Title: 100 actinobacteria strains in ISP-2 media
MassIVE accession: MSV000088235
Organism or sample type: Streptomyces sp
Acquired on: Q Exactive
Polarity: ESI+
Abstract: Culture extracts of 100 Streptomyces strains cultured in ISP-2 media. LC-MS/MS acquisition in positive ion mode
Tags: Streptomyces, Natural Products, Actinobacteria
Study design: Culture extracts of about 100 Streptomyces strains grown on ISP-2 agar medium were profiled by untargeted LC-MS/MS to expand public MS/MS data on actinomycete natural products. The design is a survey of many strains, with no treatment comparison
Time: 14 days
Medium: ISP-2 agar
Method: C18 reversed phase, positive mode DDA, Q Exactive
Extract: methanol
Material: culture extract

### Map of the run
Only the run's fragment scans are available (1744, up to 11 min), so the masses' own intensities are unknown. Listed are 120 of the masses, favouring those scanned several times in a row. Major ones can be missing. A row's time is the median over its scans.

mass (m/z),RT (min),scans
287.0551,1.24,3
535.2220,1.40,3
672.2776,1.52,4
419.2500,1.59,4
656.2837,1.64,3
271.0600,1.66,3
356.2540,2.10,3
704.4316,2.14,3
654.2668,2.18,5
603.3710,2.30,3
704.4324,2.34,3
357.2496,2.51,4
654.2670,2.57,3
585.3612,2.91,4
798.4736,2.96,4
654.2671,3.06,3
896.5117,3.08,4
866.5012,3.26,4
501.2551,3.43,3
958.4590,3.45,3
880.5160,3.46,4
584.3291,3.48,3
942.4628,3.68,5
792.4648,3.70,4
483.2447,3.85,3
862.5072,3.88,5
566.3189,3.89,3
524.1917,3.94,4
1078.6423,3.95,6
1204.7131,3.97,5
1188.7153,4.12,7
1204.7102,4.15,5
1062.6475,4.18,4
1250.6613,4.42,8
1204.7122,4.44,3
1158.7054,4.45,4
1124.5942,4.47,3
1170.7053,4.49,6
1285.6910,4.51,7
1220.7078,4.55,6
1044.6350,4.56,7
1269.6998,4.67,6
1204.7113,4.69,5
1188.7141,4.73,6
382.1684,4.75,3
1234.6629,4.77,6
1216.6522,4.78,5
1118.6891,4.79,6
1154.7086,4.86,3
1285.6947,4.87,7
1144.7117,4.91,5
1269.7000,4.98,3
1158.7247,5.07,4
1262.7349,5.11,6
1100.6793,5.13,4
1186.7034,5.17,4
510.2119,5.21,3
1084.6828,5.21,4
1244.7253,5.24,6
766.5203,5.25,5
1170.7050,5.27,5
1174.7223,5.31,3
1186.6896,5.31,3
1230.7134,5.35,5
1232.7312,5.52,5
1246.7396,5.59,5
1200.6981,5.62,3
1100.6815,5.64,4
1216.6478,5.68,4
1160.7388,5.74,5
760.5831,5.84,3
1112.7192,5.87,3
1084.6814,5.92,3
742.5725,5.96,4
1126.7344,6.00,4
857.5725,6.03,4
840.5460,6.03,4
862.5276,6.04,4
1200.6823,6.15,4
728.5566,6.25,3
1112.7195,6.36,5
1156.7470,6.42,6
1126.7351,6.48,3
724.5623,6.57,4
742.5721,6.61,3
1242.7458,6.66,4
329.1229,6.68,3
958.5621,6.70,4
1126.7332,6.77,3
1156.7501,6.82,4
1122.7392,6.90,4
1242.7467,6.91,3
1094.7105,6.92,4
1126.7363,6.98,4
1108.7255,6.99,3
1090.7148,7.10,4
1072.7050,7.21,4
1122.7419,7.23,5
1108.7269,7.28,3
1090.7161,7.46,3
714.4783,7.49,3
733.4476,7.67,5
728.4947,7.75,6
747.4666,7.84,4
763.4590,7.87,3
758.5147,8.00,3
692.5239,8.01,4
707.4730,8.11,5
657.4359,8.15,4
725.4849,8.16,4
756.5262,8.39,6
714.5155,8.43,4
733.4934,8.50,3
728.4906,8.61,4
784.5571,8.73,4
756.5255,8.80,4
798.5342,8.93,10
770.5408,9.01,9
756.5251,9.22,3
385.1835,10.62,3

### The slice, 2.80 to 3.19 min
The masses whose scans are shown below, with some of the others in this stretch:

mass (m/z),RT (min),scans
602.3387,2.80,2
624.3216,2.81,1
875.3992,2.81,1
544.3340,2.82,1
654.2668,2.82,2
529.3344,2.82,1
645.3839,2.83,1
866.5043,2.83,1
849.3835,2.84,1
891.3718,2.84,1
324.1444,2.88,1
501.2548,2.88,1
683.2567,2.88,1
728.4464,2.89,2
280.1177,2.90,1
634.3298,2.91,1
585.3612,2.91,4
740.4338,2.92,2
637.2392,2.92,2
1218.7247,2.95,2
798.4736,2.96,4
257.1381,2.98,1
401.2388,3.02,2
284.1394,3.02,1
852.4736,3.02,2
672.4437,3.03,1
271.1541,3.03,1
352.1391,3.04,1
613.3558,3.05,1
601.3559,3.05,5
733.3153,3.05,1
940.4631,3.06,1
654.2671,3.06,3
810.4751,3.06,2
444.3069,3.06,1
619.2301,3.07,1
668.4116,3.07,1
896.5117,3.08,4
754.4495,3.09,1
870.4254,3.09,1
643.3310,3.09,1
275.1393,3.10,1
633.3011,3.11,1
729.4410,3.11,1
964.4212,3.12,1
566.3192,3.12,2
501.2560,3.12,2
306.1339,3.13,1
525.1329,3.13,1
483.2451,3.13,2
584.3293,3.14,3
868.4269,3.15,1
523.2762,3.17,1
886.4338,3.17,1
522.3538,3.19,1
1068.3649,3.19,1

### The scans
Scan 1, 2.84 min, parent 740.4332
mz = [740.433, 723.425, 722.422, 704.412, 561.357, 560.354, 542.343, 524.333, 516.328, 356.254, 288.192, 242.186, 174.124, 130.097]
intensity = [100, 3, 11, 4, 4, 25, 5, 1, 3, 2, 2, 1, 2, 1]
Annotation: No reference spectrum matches. Candidate ion formulas, none certain: C39H56F2N7O5+, score 0.87; C38H58N7O8+, score 0.12. Top candidate: [M+H]+ of C39H55F2N7O5. Assuming C39H56F2N7O5+: peaks explained: 722.422 C39H54F2N7O4+, 704.412 C39H52F2N7O3+, 288.192 C13H26N3O4+, 242.186 C12H24N3O2+, 174.124 C7H16N3O2+, 130.097 C5H12N3O+. Precursor loses H2O to 722.422, 2 H2O to 704.412.

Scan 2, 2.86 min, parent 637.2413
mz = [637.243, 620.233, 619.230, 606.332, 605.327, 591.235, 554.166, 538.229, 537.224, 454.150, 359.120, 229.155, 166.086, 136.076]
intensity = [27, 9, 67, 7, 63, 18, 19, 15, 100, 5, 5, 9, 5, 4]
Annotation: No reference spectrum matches. No formula scored well. Precursor loses H2O to 619.230, CH2O2 to 591.235.

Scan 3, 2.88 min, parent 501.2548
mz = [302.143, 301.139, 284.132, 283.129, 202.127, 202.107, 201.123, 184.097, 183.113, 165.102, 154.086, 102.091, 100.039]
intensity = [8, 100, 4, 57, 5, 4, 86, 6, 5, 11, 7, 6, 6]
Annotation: Likely formula C22H36N4O9 ([M+H]+, ion C22H37N4O9+).
Chance of each structure for C22H36N4O9 [M+H]+: O=C1CCC(=O)OC(=O)CCC(=O)N(O)CCCCCNC(=O)CCC(=O)N(O)CCCCCN1 (in silico) 0.16 | other 0.84
Fragment ions: 301.139 C13H21N2O6+ | 283.129 C13H19N2O5+ | 201.123 C9H17N2O3+ | 184.097 C9H14NO3+ | 183.113 C9H15N2O2+ | 165.102 C9H13N2O+ | 154.086 C8H12NO2+ | 102.091 C5H12NO+ | 100.039 C4H6NO2+

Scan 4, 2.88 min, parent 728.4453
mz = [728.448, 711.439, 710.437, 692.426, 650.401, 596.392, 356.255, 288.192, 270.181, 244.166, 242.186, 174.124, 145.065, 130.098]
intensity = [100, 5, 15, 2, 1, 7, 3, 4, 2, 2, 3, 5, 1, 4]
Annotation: Ion formula probably C40H62N3O9+. This scan alone may not settle the call.
Chance of each structure for C40H61N3O9 [M+H]+: CC(O)CNC1=C2C3C(C=CC(C4=CNC(N)C=C4)CC34CC(O)C(O)CC4C1=O)CC1(CCO)C(C(C)(O)C(O)C3OCC(C)C3C)CCC21O 0.22 | other 0.78
Fragment ions: 728.448 C40H62N3O9+ (precursor) | 710.437 C40H60N3O8+ (loss of H2O) | 692.426 C40H58N3O7+ (loss of 2 H2O) | 650.401 C34H56N3O9+ (loss of C6H6) | 596.392 C31H54N3O8+ (loss of C9H8O) | 356.255 C18H34N3O4+ | 288.192 C13H26N3O4+ | 270.181 C13H24N3O3+ | 244.166 C11H22N3O3+ | 242.186 C12H24N3O2+ | 174.124 C7H16N3O2+ | 145.065 C10H9O+ | 130.098 C5H12N3O+

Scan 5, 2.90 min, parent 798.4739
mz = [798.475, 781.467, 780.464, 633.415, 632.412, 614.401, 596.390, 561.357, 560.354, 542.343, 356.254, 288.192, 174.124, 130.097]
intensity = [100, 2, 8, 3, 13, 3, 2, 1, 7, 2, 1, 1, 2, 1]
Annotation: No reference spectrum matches. No formula scored well. Precursor loses H2O to 780.464. Low-mass fragments fit 174.124 C7H16N3O2+, 130.097 C5H12N3O+.

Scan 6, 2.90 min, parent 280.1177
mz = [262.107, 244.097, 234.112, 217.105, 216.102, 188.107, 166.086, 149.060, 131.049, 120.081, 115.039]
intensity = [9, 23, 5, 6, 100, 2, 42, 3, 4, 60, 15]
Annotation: Likely formula C14H17NO5 ([M+H]+, ion C14H18NO5+).
Chance of each structure for C14H17NO5 [M+H]+: 5-[[(1S)-1-carboxy-2-phenylethyl]amino]-5-oxopentanoic acid, O=C(O)CCCC(=O)NC(Cc1ccccc1)C(=O)O 0.14 | CC(CC(=O)NC(Cc1ccccc1)C(=O)O)C(=O)O (in silico) 0.04 | CC(CC(=O)O)C(=O)NC(Cc1ccccc1)C(=O)O (in silico) 0.04 | other 0.78
Fragment ions: 262.107 C14H16NO4+ (loss of H2O) | 244.097 C14H14NO3+ (loss of 2 H2O) | 234.112 C13H16NO3+ (loss of CH2O2) | 216.102 C13H14NO2+ (loss of CH2O2 + H2O) | 166.086 C9H12NO2+ (loss of C5H6O3) | 131.049 C9H7O+ (loss of C5H11NO4) | 120.081 C8H10N+ (loss of C6H8O5) | 115.039 C5H7O3+ (loss of C9H11NO2)

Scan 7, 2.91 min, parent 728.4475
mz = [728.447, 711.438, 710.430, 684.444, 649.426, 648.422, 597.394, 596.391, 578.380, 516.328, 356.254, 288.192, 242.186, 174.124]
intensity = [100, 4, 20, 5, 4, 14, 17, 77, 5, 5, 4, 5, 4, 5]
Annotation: Likely formula C40H61N3O9 ([M+H]+, ion C40H62N3O9+). This scan alone may not settle the call.
Chance of each structure for C40H61N3O9 [M+H]+: CC(O)CNC1=C2C3C(C=CC(C4=CNC(N)C=C4)CC34CC(O)C(O)CC4C1=O)CC1(CCO)C(C(C)(O)C(O)C3OCC(C)C3C)CCC21O 0.25 | other 0.75
Fragment ions: 728.447 C40H62N3O9+ (precursor) | 648.422 C35H58N3O8+ (loss of C5H4O) | 596.391 C31H54N3O8+ (loss of C9H8O) | 578.380 C31H52N3O7+ (loss of C9H10O2) | 516.328 C25H46N3O8+ | 356.254 C18H34N3O4+ | 288.192 C13H26N3O4+ | 242.186 C12H24N3O2+ | 174.124 C7H16N3O2+

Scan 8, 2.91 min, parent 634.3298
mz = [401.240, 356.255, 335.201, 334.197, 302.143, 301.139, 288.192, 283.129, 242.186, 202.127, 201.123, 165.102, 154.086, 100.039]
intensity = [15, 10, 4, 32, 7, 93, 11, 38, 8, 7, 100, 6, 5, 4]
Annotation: Likely formula C27H47N5O12 ([M+H]+, ion C27H48N5O12+). Class: Fatty Acyls.
Chance of each structure for C27H47N5O12 [M+H]+: O=C(O)CCCCN(O)C(=O)CCC(=O)NCCCCCN(O)C(=O)CCC(=O)NCCCCCN(O)C(=O)CCC(=O)O (in silico) 0.18 | other 0.82
Fragment ions: 356.255 C18H34N3O4+ | 334.197 C14H28N3O6+ | 301.139 C13H21N2O6+ | 288.192 C13H26N3O4+ | 283.129 C13H19N2O5+ | 242.186 C12H24N3O2+ | 201.123 C9H17N2O3+ | 165.102 C9H13N2O+ | 154.086 C8H12NO2+ | 100.039 C4H6NO2+

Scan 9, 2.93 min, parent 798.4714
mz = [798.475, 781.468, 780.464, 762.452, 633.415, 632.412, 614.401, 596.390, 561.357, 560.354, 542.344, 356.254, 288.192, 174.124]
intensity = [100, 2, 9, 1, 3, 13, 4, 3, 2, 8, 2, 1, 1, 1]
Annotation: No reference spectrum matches. No formula scored well. Low-mass fragments fit 174.124 C7H16N3O2+.

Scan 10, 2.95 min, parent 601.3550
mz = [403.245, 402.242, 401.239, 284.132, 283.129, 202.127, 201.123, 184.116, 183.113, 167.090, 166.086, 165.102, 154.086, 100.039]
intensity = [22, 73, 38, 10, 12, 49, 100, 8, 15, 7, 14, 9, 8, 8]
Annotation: Likely formula C27H48N6O9 ([M+H]+, ion C27H49N6O9+).
Chance of each structure for C27H48N6O9 [M+H]+: deferrioxamine E, O=C1CCC(O)=NCCCCCN(O)C(=O)CCC(O)=NCCCCCN(O)C(=O)CCC(O)=NCCCCCN1O 0.23 | other 0.77
Fragment ions: 401.239 C18H33N4O6+ | 283.129 C13H19N2O5+ | 201.123 C9H17N2O3+ | 183.113 C9H15N2O2+ | 166.086 C9H12NO2+ | 165.102 C9H13N2O+ | 154.086 C8H12NO2+ | 100.039 C4H6NO2+

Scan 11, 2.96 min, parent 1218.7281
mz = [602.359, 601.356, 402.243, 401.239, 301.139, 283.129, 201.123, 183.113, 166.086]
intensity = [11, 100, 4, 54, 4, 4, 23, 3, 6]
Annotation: Ion formula C54H100N13O18+; adduct and structure open. This ion alone may not settle the call. Some main peaks are unassigned, so the spectrum may be mixed.

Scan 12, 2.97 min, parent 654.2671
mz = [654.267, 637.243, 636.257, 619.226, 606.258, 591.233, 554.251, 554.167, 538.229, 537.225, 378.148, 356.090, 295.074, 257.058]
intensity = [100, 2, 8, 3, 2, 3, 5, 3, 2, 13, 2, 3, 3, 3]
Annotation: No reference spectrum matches. Candidate ion formulas, none certain: C33H40N3O11+, score 0.10. Precursor loses H2O to 636.257.

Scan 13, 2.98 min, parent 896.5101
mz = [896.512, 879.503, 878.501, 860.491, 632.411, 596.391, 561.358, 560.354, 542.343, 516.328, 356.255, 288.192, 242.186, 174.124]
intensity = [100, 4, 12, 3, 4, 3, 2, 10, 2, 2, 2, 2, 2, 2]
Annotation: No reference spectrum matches. No formula scored well. Precursor loses H2O to 878.501, 2 H2O to 860.491. Low-mass fragments fit 174.124 C7H16N3O2+.

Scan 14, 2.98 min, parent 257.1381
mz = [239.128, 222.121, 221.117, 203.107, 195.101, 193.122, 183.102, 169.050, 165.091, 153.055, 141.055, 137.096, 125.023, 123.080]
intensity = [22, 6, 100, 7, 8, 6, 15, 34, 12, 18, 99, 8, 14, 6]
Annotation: Ion formula C13H21O5+; adduct and structure open.
Fragment ions: 239.128 C13H19O4+ (loss of H2O) | 221.117 C13H17O3+ (loss of 2 H2O) | 203.107 C13H15O2+ (loss of 3 H2O) | 195.101 C11H15O3+ (loss of C2H6O2) | 193.122 C12H17O2+ (loss of CH2O2 + H2O) | 183.102 C10H15O3+ (loss of C3H6O2) | 169.050 C8H9O4+ (loss of C5H12O) | 165.091 C10H13O2+ (loss of C3H8O3) | 153.055 C8H9O3+ (loss of C5H12O2) | 141.055 C7H9O3+ (loss of C6H12O2) | 137.096 C9H13O+ (loss of C4H8O4) | 125.023 C6H5O3+ (loss of C7H16O2) | 123.080 C8H11O+ (loss of C5H10O4)

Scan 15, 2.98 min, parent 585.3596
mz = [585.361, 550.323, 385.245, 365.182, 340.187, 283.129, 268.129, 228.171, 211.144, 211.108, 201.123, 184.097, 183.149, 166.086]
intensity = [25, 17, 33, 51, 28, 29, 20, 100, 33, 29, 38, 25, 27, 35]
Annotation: [M+H]+ of C27H48N6O8; best candidate, uncertain: dehydroxynocardamine, O=C1CCC(O)=NCCCCCN=C(O)CCC(O)=NCCCCCN(O)C(=O)CCC(O)=NCCCCCN1O. Class: Macrolactams. This scan alone may not settle the call.
Chance of each structure for C27H48N6O8 [M+H]+: dehydroxynocardamine, O=C1CCC(O)=NCCCCCN=C(O)CCC(O)=NCCCCCN(O)C(=O)CCC(O)=NCCCCCN1O 0.53 | O=C1CCC(=O)NCCCCCN(O)C(=O)CCC(=O)NCCCCCNC(=O)CCC(=O)N(O)CCCCCN1 (in silico) 0.04 | other 0.43
Fragment ions: 585.361 C27H49N6O8+ (precursor) | 550.323 C27H44N5O7+ (loss of H2O + NH3) | 385.245 C18H33N4O5+ | 365.182 C17H25N4O5+ | 340.187 C16H26N3O5+ | 283.129 C13H19N2O5+ | 268.129 C12H18N3O4+ | 228.171 C11H22N3O2+ | 211.144 C11H19N2O2+ | 211.108 C10H15N2O3+ | 201.123 C9H17N2O3+ | 184.097 C9H14NO3+ | 183.149 C10H19N2O+ | 166.086 C9H12NO2+

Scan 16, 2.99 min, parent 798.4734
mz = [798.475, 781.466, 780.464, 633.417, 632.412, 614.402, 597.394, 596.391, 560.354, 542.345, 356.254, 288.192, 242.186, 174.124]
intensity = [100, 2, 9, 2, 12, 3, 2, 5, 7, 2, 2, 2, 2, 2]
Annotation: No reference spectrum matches. No formula scored well. Precursor loses H2O to 780.464. Low-mass fragments fit 174.124 C7H16N3O2+.

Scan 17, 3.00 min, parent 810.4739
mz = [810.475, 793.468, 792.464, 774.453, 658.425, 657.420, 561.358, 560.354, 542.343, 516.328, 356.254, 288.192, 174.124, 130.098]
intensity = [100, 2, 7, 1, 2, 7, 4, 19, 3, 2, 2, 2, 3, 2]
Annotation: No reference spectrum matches. No formula scored well. Precursor loses H2O to 792.464. Low-mass fragments fit 174.124 C7H16N3O2+, 130.098 C5H12N3O+.

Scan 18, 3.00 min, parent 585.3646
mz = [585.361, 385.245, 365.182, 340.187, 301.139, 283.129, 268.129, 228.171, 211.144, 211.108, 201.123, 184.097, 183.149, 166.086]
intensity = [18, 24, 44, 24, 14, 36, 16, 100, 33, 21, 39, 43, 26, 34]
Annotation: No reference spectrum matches. Candidate ion formulas, none certain: C32H49N4O6+, score 0.59. Assuming C32H49N4O6+: fragment formulas: 385.245 C18H33N4O5+, 365.182 C17H25N4O5+, 340.187 C16H26N3O5+, 301.139 C13H21N2O6+, 283.129 C13H19N2O5+, 268.129 C12H18N3O4+, 228.171 C11H22N3O2+, 211.144 C11H19N2O2+, 211.108 C10H15N2O3+, 201.123 C9H17N2O3+, 184.097 C9H14NO3+, 183.149 C10H19N2O+, 166.086 C9H12NO2+.

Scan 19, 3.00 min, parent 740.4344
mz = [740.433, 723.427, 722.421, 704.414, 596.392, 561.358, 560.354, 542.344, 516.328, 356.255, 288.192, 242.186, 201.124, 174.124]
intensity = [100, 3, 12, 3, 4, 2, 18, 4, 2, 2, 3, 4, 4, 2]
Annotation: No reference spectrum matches. Candidate ion formulas, none certain: C38H58N7O8+, score 0.12. Precursor loses 2 H2O to 704.414. Low-mass fragments fit 174.124 C7H16N3O2+.

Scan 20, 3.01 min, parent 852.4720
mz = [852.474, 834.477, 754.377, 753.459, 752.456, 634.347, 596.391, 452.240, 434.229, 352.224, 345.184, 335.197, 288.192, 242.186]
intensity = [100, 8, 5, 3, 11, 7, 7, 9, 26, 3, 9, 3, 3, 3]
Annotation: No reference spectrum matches. No formula scored well.

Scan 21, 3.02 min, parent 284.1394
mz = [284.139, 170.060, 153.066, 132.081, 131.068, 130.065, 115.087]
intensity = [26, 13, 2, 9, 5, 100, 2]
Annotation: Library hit: cyclo(L-Trp-L-Pro); C16H17N3O2; [M+H]+; O=C1NC(Cc2c[nH]c3ccccc23)C(=O)N2CCCC12.
Fragment ions: 284.139 C16H18N3O2+ (precursor) | 170.060 C11H8NO+ (loss of C5H10N2O) | 153.066 C7H9N2O2+ (piece *C1NC(=O)C2CCCN2C1=O) | 132.081 C9H10N+ (piece *Cc1c[nH]c2ccccc12) | 130.065 C9H8N+ indolylmethyl (quinolinium) | 115.087 C5H11N2O+ (loss of C11H7NO)

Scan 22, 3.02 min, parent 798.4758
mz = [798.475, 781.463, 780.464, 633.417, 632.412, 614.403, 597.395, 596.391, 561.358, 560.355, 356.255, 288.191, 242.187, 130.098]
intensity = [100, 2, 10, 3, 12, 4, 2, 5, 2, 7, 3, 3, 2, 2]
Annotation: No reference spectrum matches. No formula scored well. Precursor loses H2O to 780.464. Low-mass fragments fit 130.098 C5H12N3O+.

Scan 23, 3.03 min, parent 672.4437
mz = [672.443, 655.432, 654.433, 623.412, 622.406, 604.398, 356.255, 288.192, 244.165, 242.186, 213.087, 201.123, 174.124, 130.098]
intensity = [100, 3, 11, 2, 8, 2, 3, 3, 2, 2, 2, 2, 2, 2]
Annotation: Ion formula probably C35H58N7O6+. This scan alone may not settle the call.
Fragment ions: 672.443 C35H58N7O6+ (precursor) | 654.433 C35H56N7O5+ (loss of H2O) | 622.406 C34H52N7O4+ | 604.398 C34H50N7O3+ | 288.192 C13H26N3O4+ | 244.165 C11H22N3O3+ | 242.186 C12H24N3O2+ | 213.087 C9H13N2O4+ | 201.123 C9H17N2O3+ | 174.124 C7H16N3O2+ | 130.098 C5H12N3O+

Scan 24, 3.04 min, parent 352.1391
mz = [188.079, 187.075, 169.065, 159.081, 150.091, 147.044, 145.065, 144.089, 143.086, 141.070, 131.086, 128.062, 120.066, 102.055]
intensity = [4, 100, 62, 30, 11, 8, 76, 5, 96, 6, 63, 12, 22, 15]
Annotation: Likely formula C17H21NO7 ([M+H]+, ion C17H22NO7+).
Fragment ions: 187.075 C12H11O2+ (loss of C5H11NO5) | 169.065 C12H9O+ (loss of C5H13NO6) | 159.081 C11H11O+ (loss of C6H11NO6) | 150.091 C9H12NO+ | 147.044 C9H7O2+ | 145.065 C10H9O+ | 143.086 C11H11+ | 141.070 C11H9+ | 131.086 C10H11+ | 128.062 C10H8+• | 120.066 C4H10NO3+ | 102.055 C4H8NO2+

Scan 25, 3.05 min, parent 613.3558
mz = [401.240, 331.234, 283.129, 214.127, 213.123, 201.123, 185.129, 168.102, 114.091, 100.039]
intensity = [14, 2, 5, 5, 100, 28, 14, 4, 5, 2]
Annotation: Likely formula C28H48N6O9 ([M+H]+, ion C28H49N6O9+).
Fragment ions: 401.240 C18H33N4O6+ | 283.129 C13H19N2O5+ | 213.123 C10H17N2O3+ | 201.123 C9H17N2O3+ | 185.129 C9H17N2O2+ | 114.091 C6H12NO+

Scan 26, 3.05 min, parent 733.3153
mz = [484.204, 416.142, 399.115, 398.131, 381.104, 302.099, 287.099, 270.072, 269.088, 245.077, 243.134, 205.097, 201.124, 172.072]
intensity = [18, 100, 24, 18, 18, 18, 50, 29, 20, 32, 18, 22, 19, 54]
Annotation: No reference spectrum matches. No formula scored well. Low-mass fragments fit 172.072 C6H10N3O3+.

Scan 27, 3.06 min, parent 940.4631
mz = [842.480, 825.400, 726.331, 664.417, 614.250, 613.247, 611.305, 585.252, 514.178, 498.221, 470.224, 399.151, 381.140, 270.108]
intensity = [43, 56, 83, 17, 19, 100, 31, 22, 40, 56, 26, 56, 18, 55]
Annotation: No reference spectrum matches. No formula scored well.

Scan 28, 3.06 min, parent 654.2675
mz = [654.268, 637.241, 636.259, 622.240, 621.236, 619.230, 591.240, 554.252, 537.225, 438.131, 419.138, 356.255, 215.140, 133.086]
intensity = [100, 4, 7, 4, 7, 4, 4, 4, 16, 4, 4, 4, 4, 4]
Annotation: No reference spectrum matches. No formula scored well. Precursor loses NH3 to 637.241, H2O to 636.259, CH4O to 622.240, H2O + NH3 to 619.230. Low-mass fragments fit 133.086 C6H13O3+. Commonly read as 133.086 (polyethylene glycol unit), though other structures fit.

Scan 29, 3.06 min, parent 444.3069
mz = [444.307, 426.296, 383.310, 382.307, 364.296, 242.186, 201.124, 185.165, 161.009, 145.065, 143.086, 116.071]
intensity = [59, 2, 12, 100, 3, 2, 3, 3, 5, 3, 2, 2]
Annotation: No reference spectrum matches. Candidate ion formulas, none certain: C22H42N3O6+, score 0.61. Top candidate: [M+H]+ of C22H41N3O6. Assuming C22H42N3O6+: assigned ions: 382.307 C21H40N3O3+, 161.009 C5H5O6+.

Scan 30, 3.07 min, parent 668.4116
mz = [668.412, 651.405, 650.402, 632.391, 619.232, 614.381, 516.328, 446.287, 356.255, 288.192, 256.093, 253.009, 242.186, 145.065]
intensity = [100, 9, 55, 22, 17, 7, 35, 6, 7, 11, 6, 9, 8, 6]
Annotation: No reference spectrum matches. Candidate ion formulas, none certain: C34H58N3O10+, score 0.89. Top candidate: [M+H]+ of C34H57N3O10. Assuming C34H58N3O10+: peaks explained: 650.402 C34H56N3O9+, 632.391 C34H54N3O8+, 614.381 C34H52N3O7+, 516.328 C25H46N3O8+, 446.287 C21H40N3O7+, 356.255 C18H34N3O4+, 288.192 C13H26N3O4+, 256.093 C10H14N3O5+, 253.009 C9H5N2O7+, 242.186 C12H24N3O2+, 145.065 C10H9O+. Precursor loses H2O to 650.402, 2 H2O to 632.391, 3 H2O to 614.381.

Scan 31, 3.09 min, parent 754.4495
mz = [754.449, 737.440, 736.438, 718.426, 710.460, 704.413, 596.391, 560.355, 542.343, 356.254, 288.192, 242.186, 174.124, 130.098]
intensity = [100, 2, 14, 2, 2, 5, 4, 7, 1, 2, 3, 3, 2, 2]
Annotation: Ion formula probably C41H65NNaO10+.
Fragment ions: 754.449 C41H65NNaO10+ (precursor) | 736.438 C41H63NNaO9+ (loss of H2O) | 710.460 C40H65NNaO8+ (loss of CO2) | 596.391 C34H55NNaO6+ (loss of C7H10O4) | 560.355 C30H51NNaO7+ (loss of C11H14O3)

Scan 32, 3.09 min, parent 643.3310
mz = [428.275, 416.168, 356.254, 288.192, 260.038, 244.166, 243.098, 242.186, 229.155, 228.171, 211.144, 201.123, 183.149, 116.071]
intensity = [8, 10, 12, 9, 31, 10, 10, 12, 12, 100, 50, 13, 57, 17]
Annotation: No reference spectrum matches. No formula scored well. Low-mass fragments fit 116.071 C5H10NO2+.

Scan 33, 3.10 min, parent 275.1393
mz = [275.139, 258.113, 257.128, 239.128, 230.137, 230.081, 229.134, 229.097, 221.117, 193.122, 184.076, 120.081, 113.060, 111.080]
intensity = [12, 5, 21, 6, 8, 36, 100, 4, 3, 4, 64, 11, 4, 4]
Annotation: Precursor ion composition C15H19N2O3+; no structure assigned.
Fragment ions: 275.139 C15H19N2O3+ (precursor) | 258.113 C15H16NO3+ (loss of NH3) | 257.128 C15H17N2O2+ (loss of H2O) | 230.081 C13H12NO3+ (loss of C2H7N) | 229.134 C14H17N2O+ (loss of CH2O2) | 229.097 C13H13N2O2+ (loss of C2H6O) | 193.122 C12H17O2+ (loss of C3H2N2O) | 184.076 C12H10NO+ (loss of C3H9NO2) | 120.081 C8H10N+ (loss of C7H9NO3) | 113.060 C6H9O2+ (loss of C9H10N2O)

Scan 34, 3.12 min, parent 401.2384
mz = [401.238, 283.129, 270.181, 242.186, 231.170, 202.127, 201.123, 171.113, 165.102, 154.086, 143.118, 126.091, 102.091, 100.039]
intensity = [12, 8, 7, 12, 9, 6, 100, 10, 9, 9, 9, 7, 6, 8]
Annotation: Ion formula C18H33N4O6+; adduct and structure open. Class: Macrolactams.
Fragment ions: 401.238 C18H33N4O6+ (precursor) | 283.129 C13H19N2O5+ (loss of C5H14N2O) | 270.181 C13H24N3O3+ (loss of C5H9NO3) | 242.186 C12H24N3O2+ (loss of C6H9NO4) | 231.170 C11H23N2O3+ (loss of C7H10N2O3) | 201.123 C9H17N2O3+ | 171.113 C8H15N2O2+ | 165.102 C9H13N2O+ | 154.086 C8H12NO2+ | 143.118 C7H15N2O+ | 126.091 C7H12NO+ | 102.091 C5H12NO+ | 100.039 C4H6NO2+

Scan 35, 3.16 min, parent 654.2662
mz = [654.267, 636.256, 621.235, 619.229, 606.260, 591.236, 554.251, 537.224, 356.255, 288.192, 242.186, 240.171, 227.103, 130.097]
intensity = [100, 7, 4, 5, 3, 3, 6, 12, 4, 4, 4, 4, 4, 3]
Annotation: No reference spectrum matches. Candidate ion formulas, none certain: C32H38F2N7O4S+, score 0.70; C34H36N7O7+, score 0.17; C34H44N3O6S2+, score 0.12. Top candidate: [M+H]+ of C32H37F2N7O4S. Assuming C32H38F2N7O4S+: assigned ions: 636.256 C32H36F2N7O3S+, 619.229 C32H33F2N6O3S+, 591.236 C31H33F2N6O2S+, 288.192 C13H26N3O4+, 242.186 C12H24N3O2+, 130.097 C5H12N3O+. Precursor loses H2O to 636.256, H2O + NH3 to 619.229.

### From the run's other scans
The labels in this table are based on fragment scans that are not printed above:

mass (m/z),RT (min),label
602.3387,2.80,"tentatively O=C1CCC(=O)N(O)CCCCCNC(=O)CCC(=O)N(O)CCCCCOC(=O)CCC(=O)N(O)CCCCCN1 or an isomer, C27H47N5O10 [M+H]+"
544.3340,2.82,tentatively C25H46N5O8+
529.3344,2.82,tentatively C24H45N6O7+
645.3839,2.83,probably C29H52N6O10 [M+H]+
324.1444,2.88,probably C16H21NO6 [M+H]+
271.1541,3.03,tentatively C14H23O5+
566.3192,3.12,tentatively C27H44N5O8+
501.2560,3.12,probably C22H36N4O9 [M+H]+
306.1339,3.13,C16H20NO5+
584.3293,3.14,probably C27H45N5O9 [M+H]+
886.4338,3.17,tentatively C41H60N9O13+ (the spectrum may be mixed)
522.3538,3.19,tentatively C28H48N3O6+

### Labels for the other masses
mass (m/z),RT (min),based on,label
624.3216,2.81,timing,probably [M+Na]+ of the molecule that gives 602.3387 (C27H47N5O10)
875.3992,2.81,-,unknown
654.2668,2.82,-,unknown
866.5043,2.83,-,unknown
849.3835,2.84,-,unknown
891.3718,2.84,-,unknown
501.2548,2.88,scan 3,probably C22H36N4O9 [M+H]+
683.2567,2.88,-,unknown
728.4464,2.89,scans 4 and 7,probably C40H61N3O9 [M+H]+
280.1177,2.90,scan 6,probably C14H17NO5 [M+H]+
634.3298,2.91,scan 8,probably C27H47N5O12 [M+H]+
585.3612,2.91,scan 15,"tentatively dehydroxynocardamine, C27H48N6O8 [M+H]+"
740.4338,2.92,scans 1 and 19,unknown
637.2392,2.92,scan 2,unknown
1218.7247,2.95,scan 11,probably C54H100N13O18+ (the spectrum may be mixed)
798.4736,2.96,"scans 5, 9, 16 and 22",unknown
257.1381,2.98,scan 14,C13H21O5+
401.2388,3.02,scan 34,C18H33N4O6+
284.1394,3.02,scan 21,"putatively cyclo(L-Trp-L-Pro), C16H17N3O2 [M+H]+"
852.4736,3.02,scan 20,unknown
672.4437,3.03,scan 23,tentatively C35H58N7O6+
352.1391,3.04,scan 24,probably C17H21NO7 [M+H]+
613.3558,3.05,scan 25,probably C28H48N6O9 [M+H]+
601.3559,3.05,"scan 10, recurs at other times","probably C27H48N6O9 [M+H]+ (perhaps background, or a peak's tail)"
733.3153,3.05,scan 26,unknown
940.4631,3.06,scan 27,unknown
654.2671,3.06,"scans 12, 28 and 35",unknown
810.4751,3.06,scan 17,unknown
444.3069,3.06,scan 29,unknown
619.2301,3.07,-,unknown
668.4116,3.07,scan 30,unknown
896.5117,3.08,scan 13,unknown
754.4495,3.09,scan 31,tentatively C41H65NNaO10+
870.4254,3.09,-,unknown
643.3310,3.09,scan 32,unknown
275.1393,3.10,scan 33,C15H19N2O3+
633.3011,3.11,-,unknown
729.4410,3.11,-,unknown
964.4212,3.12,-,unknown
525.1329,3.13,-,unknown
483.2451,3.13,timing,probably [M+H-H2O]+ of the molecule that gives 501.2560 (C22H36N4O9)
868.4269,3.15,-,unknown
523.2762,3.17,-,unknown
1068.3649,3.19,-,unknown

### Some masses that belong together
- At 2.80 min, 2 masses probably come from one molecule, tentatively O=C1CCC(=O)N(O)CCCCCNC(=O)CCC(=O)N(O)CCCCCOC(=O)CCC(=O)N(O)CCCCCN1 or an isomer (C27H47N5O10): 602.3387 [M+H]+ and 624.3216 [M+Na]+.
- At 3.12 min, 2 masses probably come from one molecule, C22H36N4O9: 501.2560 [M+H]+ and 483.2451 [M+H-H2O]+.